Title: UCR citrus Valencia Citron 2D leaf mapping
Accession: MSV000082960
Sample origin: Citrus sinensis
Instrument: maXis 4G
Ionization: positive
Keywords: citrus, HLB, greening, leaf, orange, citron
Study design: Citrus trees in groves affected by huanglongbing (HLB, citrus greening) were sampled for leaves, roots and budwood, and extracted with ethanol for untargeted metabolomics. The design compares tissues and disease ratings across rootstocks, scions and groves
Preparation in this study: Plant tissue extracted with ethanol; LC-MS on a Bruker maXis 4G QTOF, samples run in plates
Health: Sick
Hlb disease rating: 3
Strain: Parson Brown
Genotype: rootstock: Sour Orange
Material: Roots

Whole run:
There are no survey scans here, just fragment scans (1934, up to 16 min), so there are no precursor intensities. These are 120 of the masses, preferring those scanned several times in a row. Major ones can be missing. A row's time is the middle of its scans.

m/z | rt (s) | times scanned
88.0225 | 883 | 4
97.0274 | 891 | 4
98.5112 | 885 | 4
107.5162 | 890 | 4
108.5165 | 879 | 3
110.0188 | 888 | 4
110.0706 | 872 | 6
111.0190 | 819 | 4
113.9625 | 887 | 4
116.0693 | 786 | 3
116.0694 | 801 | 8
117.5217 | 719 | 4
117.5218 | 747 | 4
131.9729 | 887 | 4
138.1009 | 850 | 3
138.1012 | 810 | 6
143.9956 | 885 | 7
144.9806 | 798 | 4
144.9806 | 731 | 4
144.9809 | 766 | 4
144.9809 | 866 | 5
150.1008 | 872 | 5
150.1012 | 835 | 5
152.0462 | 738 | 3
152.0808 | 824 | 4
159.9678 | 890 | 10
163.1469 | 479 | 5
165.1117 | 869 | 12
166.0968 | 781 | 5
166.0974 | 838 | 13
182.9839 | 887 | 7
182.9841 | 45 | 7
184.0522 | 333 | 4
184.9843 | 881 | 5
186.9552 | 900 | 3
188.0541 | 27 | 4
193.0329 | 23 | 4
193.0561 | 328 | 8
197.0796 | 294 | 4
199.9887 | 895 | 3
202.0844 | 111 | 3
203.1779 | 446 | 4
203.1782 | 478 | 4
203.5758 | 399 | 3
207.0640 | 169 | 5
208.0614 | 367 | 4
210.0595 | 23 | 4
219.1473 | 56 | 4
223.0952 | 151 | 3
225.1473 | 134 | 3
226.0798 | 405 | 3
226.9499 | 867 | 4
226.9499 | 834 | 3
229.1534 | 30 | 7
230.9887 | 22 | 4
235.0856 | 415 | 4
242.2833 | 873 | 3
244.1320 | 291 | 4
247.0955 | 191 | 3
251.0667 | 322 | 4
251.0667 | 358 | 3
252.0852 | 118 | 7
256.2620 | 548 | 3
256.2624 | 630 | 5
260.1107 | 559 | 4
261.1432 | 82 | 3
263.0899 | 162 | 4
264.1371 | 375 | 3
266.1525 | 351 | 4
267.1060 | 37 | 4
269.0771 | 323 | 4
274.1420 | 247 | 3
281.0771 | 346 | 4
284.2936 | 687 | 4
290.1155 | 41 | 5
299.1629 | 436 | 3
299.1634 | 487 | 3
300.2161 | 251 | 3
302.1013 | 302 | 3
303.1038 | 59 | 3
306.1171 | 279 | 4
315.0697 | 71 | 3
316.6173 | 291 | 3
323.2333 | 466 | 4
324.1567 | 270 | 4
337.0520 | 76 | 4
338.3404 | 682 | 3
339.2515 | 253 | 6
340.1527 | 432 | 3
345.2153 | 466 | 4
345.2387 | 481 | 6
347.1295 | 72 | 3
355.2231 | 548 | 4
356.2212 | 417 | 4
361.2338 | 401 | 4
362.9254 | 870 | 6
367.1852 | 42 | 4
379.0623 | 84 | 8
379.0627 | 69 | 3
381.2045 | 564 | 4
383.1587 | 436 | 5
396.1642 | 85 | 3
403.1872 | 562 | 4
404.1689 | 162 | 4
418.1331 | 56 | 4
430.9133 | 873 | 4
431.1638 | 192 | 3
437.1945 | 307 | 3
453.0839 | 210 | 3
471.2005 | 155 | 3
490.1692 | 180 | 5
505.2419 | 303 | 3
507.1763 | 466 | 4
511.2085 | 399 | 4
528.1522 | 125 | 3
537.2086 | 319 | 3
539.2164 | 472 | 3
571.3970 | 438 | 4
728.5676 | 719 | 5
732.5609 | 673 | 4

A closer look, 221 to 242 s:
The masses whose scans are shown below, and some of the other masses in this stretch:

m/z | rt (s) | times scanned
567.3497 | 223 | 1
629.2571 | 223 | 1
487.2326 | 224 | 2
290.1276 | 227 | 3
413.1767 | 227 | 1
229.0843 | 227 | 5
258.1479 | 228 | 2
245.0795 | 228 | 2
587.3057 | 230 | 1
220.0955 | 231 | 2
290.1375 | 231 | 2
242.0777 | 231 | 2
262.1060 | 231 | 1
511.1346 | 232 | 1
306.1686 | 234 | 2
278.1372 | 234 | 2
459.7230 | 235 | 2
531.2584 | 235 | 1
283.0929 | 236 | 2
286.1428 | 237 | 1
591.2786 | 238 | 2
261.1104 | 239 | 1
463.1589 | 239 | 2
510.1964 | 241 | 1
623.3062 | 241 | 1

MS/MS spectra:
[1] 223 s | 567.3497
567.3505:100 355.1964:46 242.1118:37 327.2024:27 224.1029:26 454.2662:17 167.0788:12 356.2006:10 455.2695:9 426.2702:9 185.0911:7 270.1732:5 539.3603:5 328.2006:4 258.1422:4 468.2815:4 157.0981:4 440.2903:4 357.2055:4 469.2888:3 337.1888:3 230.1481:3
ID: Ion C27H47N6O7+, likely [M+H]+ of C27H46N6O7; structure open. Likely class: Carboxylic acids and derivatives.
Chance of each structure for C27H46N6O7 [M+H]+: Cyclo(glycylleucylvalylleucylprolylseryl), CC(C)CC1N=C(O)C(C(C)C)N=C(O)C(CC(C)C)N=C(O)CN=C(O)C(CO)N=C(O)C2CCCN2C1=O 0.09; CCC(C)C1NC(=O)CNC(=O)C(CO)NC(=O)C2CCCN2C(=O)C(C(C)CC)NC(=O)C(C(C)C)NC1=O (in silico) 0.06; other 0.85
Peak formulas, by exact mass: 185.0911: C8H13N2O3+; 230.1481: C10H20N3O3+; 242.1118: C10H16N3O4+; 258.1422: C11H20N3O4+; 328.2006: C19H26N3O2+; 355.1964: C16H27N4O5+; 440.2903: C26H38N3O3+; 455.2695: C23H39N2O7+ loss of C4H8N4; 567.3505: C27H47N6O7+ (precursor)

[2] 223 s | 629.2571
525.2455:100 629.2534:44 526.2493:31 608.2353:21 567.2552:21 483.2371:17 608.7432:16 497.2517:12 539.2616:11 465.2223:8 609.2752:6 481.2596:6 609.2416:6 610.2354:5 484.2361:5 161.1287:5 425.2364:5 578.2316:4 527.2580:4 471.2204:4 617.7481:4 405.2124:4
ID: Ion C31H42NaO12+, likely [M+Na]+ of C31H42O12; structure open.
Peak formulas, by exact mass: 425.2364: C19H37O10+; 497.2517: C29H37O7+ loss of C2H5NaO5; 567.2552: C30H40NaO9+ loss of CH2O3; 629.2534: C31H42NaO12+ (precursor)

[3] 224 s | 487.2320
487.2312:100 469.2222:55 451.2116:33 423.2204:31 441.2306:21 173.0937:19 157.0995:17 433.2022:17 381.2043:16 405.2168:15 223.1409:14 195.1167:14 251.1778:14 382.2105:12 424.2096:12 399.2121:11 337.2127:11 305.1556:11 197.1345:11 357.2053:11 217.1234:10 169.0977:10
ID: Tentative composition C27H35O8+.
Peak formulas, by exact mass: 157.0995: C12H13+; 173.0937: C12H13O+; 195.1167: C15H15+; 251.1778: C19H23+; 305.1556: C14H25O7+ loss of C13H10O; 337.2127: C23H29O2+ loss of C4H6O6; 357.2053: C22H29O4+ loss of C5H6O4; 381.2043: C24H29O4+ loss of C3H6O4; 382.2105: C24H30O4+•; 399.2121: C24H31O5+ loss of C3H4O3; 424.2096: C22H32O8+•; 451.2116: C27H31O6+ loss of 2 H2O; 469.2222: C27H33O7+ loss of H2O; 487.2312: C27H35O8+ (precursor)

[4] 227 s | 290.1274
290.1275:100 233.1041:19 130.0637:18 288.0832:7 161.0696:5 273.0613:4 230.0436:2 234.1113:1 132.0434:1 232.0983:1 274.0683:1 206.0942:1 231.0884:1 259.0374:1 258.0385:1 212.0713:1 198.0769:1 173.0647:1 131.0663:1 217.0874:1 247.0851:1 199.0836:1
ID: Ion C18H16N3O+, likely [M+H]+ of C18H15N3O; structure open.
Peak formulas, by exact mass: 130.0637: C9H8N+ loss of C9H8N2O; 132.0434: C8H6NO+ loss of C10H10N2; 161.0696: C9H9N2O+ loss of C9H7N; 206.0942: C15H12N+ loss of C3H4N2O; 231.0884: C16H11N2+ loss of C2H5NO; 233.1041: C16H13N2+ loss of C2H3NO; 290.1275: C18H16N3O+ (precursor)

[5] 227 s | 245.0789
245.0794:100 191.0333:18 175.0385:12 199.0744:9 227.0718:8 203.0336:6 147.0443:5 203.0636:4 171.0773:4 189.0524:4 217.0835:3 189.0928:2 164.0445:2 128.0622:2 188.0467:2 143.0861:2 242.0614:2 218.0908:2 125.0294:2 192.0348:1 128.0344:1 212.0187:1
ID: Ion C14H13O4+, likely [M+H]+ of C14H12O4; structure open.
Peak formulas, by exact mass: 128.0622: C10H8+•; 147.0443: C9H7O2+ loss of C5H6O2; 164.0445: C9H8O3+•; 175.0385: C10H7O3+ loss of C4H6O; 188.0467: C11H8O3+•; 189.0524: C11H9O3+ loss of C3H4O; 191.0333: C10H7O4+ loss of C4H6; 199.0744: C13H11O2+ loss of CH2O2; 203.0336: C11H7O4+ loss of C3H6; 217.0835: C13H13O3+ loss of CO; 245.0794: C14H13O4+ (precursor)

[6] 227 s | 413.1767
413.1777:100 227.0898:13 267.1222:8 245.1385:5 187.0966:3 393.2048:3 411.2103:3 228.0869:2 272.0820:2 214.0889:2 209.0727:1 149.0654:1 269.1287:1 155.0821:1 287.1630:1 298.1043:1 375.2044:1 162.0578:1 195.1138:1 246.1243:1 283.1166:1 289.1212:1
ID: Ion C18H30NaO9+, likely [M+Na]+ of C18H30O9; structure open. A better scan would help confirm this.
Peak formulas, by exact mass: 187.0966: C9H15O4+; 227.0898: C11H15O5+ loss of C7H15NaO4; 245.1385: C12H21O5+ loss of C6H9NaO4; 267.1222: C14H19O5+; 283.1166: C14H19O6+; 413.1777: C18H30NaO9+ (precursor)

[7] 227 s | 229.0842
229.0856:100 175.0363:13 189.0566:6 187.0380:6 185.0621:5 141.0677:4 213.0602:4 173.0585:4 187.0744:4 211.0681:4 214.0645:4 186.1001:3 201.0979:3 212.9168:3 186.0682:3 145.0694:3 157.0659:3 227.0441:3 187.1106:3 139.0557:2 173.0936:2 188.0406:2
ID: The ion is C14H13O3+.

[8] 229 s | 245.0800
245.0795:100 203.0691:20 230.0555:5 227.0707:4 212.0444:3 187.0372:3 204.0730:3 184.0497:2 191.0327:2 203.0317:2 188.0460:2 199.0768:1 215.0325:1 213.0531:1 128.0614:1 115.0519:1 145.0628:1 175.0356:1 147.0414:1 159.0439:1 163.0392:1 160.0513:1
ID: The ion is C14H13O4+.
Peak formulas, by exact mass: 145.0628: C10H9O+ loss of C4H4O3; 159.0439: C10H7O2+ loss of C4H6O2; 184.0497: C12H8O2+•; 187.0372: C11H7O3+ loss of C3H6O; 191.0327: C10H7O4+ loss of C4H6; 203.0317: C11H7O4+ loss of C3H6; 203.0691: C12H11O3+ loss of C2H2O; 212.0444: C13H8O3+•; 213.0531: C13H9O3+ loss of CH4O; 215.0325: C12H7O4+ loss of C2H6; 230.0555: C13H10O4+•; 245.0795: C14H13O4+ (precursor)

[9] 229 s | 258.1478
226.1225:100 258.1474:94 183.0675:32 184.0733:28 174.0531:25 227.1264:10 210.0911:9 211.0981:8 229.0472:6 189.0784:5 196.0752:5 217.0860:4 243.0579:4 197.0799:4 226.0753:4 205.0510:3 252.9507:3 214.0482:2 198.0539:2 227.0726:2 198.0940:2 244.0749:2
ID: Ion C16H20NO2+, likely [M+H]+ of C16H19NO2; structure open.
Peak formulas, by exact mass: 174.0531: C10H8NO2+ loss of C6H12; 183.0675: C12H9NO+•; 196.0752: C13H10NO+; 210.0911: C14H12NO+; 226.1225: C15H16NO+ loss of CH4O; 258.1474: C16H20NO2+ (precursor)

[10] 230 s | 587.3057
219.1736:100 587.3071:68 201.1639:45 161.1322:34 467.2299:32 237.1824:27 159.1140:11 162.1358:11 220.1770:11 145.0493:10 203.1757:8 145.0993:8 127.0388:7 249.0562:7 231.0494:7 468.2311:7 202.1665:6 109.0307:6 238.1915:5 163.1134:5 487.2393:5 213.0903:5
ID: Tentative composition C29H47O12+.
Peak formulas, by exact mass: 127.0388: C6H7O3+; 145.0493: C6H9O4+; 145.0993: C11H13+; 161.1322: C12H17+; 201.1639: C15H21+; 213.0903: C14H13O2+; 219.1736: C15H23O+; 231.0494: C9H11O7+; 237.1824: C15H25O2+; 587.3071: C29H47O12+ (precursor)

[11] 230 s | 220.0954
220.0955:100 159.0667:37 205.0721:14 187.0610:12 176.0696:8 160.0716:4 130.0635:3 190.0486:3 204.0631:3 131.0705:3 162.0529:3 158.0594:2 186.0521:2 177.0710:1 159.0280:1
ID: The ion is C12H14NO3+.
Peak formulas, by exact mass: 130.0635: C9H8N+ loss of C3H6O3; 131.0705: C6H11O3+ loss of C6H3N; 158.0594: C10H8NO+ loss of C2H6O2; 159.0667: C10H9NO+•; 162.0529: C9H8NO2+ loss of C3H6O; 176.0696: C10H10NO2+ loss of C2H4O; 187.0610: C11H9NO2+•; 190.0486: C10H8NO3+ loss of C2H6; 204.0631: C11H10NO3+ loss of CH4; 205.0721: C11H11NO3+•; 220.0955: C12H14NO3+ (precursor)

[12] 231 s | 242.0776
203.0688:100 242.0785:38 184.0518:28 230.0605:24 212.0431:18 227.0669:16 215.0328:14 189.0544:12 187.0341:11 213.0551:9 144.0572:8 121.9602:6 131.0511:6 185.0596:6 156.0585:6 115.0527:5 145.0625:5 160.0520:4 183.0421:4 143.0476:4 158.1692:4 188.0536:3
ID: Tentative composition C12H13NNaO3+. A better scan would help confirm this.
Peak formulas, by exact mass: 115.0527: C9H7+ loss of C3H6NNaO3; 145.0625: C8H10NaO+ loss of C4H3NO2; 184.0518: C12H8O2+•; 185.0596: C12H9O2+; 187.0341: C9H8NaO3+ loss of C3H5N; 189.0544: C11H9O3+ loss of CH4NNa; 203.0688: C12H11O3+ loss of H2NNa; 212.0431: C11H9NaO3+•; 242.0785: C12H13NNaO3+ (precursor)

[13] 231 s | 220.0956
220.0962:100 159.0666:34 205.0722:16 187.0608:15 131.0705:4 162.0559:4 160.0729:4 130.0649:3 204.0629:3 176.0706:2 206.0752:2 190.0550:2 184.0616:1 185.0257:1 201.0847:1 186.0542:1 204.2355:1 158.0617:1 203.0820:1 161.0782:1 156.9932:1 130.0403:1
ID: The ion is C12H14NO3+.
Peak formulas, by exact mass: 130.0649: C9H8N+ loss of C3H6O3; 131.0705: C6H11O3+ loss of C6H3N; 159.0666: C10H9NO+•; 176.0706: C10H10NO2+ loss of C2H4O; 187.0608: C11H9NO2+•; 204.0629: C11H10NO3+ loss of CH4; 205.0722: C11H11NO3+•; 220.0962: C12H14NO3+ (precursor)

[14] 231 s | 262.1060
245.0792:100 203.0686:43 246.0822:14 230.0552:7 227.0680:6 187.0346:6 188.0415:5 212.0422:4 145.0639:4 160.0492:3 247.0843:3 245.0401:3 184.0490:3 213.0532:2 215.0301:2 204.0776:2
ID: Appears at about the same time as scan 5, and together they fit one molecule, C14H12O4, as [M+H]+ there and [M+NH4]+ here. That would make the ion C14H16NO4+.
Peak formulas, by exact mass: 203.0686: C12H11O3+ loss of C2H5NO; 227.0680: C14H11O3+ loss of H2O + NH3; 245.0792: C14H13O4+ loss of NH3

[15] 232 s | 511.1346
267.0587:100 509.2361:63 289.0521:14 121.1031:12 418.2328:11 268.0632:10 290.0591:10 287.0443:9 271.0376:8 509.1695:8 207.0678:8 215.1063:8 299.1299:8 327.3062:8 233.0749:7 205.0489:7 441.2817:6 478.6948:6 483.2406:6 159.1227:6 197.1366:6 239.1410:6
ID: Elutes with scan 5, and the two masses fit one molecule, C14H12O4, as [M+H]+ there and [2M+Na]+ here. That would make the ion C28H24NaO8+.

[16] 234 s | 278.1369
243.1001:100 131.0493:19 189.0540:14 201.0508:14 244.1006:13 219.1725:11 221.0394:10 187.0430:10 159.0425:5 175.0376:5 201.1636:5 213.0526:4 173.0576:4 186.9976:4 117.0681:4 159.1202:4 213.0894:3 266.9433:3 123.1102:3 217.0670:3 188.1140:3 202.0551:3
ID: Ion C15H20NO4+, likely [M+NH4]+ of C15H16O4; structure open.
Peak formulas, by exact mass: 131.0493: C9H7O+ loss of C6H13NO3; 159.0425: C10H7O2+ loss of C5H13NO2; 175.0376: C10H7O3+ loss of C5H13NO; 189.0540: C11H9O3+ loss of C4H11NO; 243.1001: C15H15O3+ loss of H2O + NH3

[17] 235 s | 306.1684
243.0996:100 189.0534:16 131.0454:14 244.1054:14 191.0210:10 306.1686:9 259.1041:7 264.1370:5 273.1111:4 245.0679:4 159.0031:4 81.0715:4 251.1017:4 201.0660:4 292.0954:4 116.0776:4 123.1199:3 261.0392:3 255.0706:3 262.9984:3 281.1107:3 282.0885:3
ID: The ion is C17H24NO4+.
Peak formulas, by exact mass: 189.0534: C11H9O3+ loss of C6H15NO; 243.0996: C15H15O3+; 306.1686: C17H24NO4+ (precursor)

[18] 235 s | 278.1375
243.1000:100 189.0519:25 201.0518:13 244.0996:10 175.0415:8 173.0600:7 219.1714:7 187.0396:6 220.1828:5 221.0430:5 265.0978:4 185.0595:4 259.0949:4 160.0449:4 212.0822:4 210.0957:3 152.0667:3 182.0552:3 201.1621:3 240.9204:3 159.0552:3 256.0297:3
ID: Ion C15H20NO4+, likely [M+NH4]+ of C15H16O4; structure open. Likely class: Coumarins and derivatives.
Peak formulas, by exact mass: 185.0595: C12H9O2+; 189.0519: C11H9O3+ loss of C4H11NO; 201.0518: C12H9O3+; 243.1000: C15H15O3+ loss of H2O + NH3

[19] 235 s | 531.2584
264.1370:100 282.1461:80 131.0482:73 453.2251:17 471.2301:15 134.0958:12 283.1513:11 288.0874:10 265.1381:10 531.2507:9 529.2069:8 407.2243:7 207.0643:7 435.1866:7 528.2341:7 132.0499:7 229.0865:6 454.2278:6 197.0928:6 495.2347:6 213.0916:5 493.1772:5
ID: Tentative composition C29H39O9+. A better scan would help confirm this.
Peak formulas, by exact mass: 131.0482: C9H7O+; 207.0643: C11H11O4+; 282.1461: C15H22O5+•; 453.2251: C27H33O6+ loss of C2H6O3; 495.2347: C29H35O7+ loss of 2 H2O

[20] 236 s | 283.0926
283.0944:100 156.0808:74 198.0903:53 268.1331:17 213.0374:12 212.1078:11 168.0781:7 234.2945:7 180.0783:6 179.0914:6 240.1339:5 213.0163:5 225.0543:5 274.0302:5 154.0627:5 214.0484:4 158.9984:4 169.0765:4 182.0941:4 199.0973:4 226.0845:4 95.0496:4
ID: Comes out with scan 16, and together they fit one molecule, C15H16O4, as [M+NH4]+ there and [M+Na]+ here. That would make the ion C15H16NaO4+.

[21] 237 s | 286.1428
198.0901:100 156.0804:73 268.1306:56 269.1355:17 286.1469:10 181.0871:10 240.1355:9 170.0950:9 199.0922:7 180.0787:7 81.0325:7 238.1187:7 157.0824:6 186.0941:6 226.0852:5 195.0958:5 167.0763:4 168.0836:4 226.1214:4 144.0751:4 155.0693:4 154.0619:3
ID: Ion C17H20NO3+, likely [M+H]+ of C17H19NO3; structure open.
Peak formulas, by exact mass: 81.0325: C5H5O+; 156.0804: C11H10N+ loss of C6H10O3; 170.0950: C12H12N+ loss of C5H8O3; 180.0787: C13H10N+ loss of C4H10O3; 181.0871: C13H11N+•; 198.0901: C13H12NO+ loss of C4H8O2; 226.0852: C14H12NO2+ loss of C3H8O; 240.1355: C16H18NO+ loss of CH2O2; 268.1306: C17H18NO2+ loss of H2O

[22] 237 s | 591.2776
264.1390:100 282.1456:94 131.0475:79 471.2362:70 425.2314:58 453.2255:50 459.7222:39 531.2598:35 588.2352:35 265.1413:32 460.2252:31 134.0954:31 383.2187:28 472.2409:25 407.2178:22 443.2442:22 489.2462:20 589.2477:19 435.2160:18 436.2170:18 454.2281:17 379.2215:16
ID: Tentative composition C31H43O11+.
Peak formulas, by exact mass: 131.0475: C9H7O+; 282.1456: C15H22O5+•; 379.2215: C25H31O3+; 383.2187: C24H31O4+; 407.2178: C26H31O4+ loss of C5H12O7; 425.2314: C26H33O5+ loss of C5H10O6; 453.2255: C27H33O6+ loss of C4H10O5; 460.2252: C22H36O10+•; 471.2362: C27H35O7+ loss of C4H8O4; 489.2462: C27H37O8+ loss of C4H6O3

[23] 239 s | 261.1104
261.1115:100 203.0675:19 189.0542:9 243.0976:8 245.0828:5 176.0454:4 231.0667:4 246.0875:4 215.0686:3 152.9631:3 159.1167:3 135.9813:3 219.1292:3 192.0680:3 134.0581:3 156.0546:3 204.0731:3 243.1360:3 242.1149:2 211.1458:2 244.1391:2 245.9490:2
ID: Ion C15H17O4+, likely [M+H]+ of C15H16O4; structure open.

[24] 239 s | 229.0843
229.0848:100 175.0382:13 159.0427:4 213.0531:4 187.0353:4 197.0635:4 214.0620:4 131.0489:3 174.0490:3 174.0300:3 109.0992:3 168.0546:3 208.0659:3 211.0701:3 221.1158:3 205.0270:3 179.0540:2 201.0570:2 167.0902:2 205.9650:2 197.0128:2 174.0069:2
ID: Ion C14H13O3+, likely [M+H]+ of C14H12O3; structure open.

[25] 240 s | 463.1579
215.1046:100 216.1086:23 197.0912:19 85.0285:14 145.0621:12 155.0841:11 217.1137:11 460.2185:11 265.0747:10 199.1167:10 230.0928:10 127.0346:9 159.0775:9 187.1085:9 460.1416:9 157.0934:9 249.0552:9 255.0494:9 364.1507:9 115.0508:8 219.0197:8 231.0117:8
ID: Tentative composition C23H27O10+. A better scan would help confirm this.
Peak formulas, by exact mass: 85.0285: C4H5O2+; 155.0841: C12H11+; 215.1046: C14H15O2+; 230.0928: C14H14O3+•; 231.0117: C8H7O8+; 255.0494: C11H11O7+

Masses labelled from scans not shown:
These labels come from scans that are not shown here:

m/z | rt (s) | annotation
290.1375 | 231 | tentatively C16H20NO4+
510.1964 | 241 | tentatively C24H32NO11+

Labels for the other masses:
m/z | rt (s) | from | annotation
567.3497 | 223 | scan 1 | probably C27H46N6O7 [M+H]+
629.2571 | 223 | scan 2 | probably C31H42O12 [M+Na]+
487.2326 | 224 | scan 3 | tentatively C27H35O8+
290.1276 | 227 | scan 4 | probably C18H15N3O [M+H]+
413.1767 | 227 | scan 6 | probably C18H30O9 [M+Na]+
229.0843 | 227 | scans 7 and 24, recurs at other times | probably C14H12O3 [M+H]+ (perhaps background, or a peak's tail)
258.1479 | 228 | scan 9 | probably C16H19NO2 [M+H]+
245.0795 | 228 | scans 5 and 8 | probably C14H12O4 [M+H]+
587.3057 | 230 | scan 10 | tentatively C29H47O12+
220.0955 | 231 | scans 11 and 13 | C12H14NO3+
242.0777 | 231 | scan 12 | tentatively C12H13NNaO3+
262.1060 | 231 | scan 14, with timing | probably [M+NH4]+ of the molecule that gives 245.0795 (C14H12O4)
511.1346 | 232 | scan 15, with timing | probably [2M+Na]+ of the molecule that gives 245.0795 (C14H12O4)
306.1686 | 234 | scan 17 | C17H24NO4+
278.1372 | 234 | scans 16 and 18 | probably C15H16O4 [M+NH4]+
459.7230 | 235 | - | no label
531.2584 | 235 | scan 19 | tentatively C29H39O9+
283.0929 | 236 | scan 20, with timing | probably [M+Na]+ of the molecule that gives 261.1104 (C15H16O4)
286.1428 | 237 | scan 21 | probably C17H19NO3 [M+H]+
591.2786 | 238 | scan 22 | tentatively C31H43O11+
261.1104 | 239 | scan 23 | probably C15H16O4 [M+H]+
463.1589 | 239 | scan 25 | tentatively C23H27O10+
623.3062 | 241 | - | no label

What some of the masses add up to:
- At 228 s, 3 masses probably come from one molecule, C14H12O4: 245.0795 [M+H]+, 262.1060 [M+NH4]+ and 511.1346 [2M+Na]+.
- At 239 s, 2 masses probably come from one molecule, C15H16O4: 261.1104 [M+H]+ and 283.0929 [M+Na]+.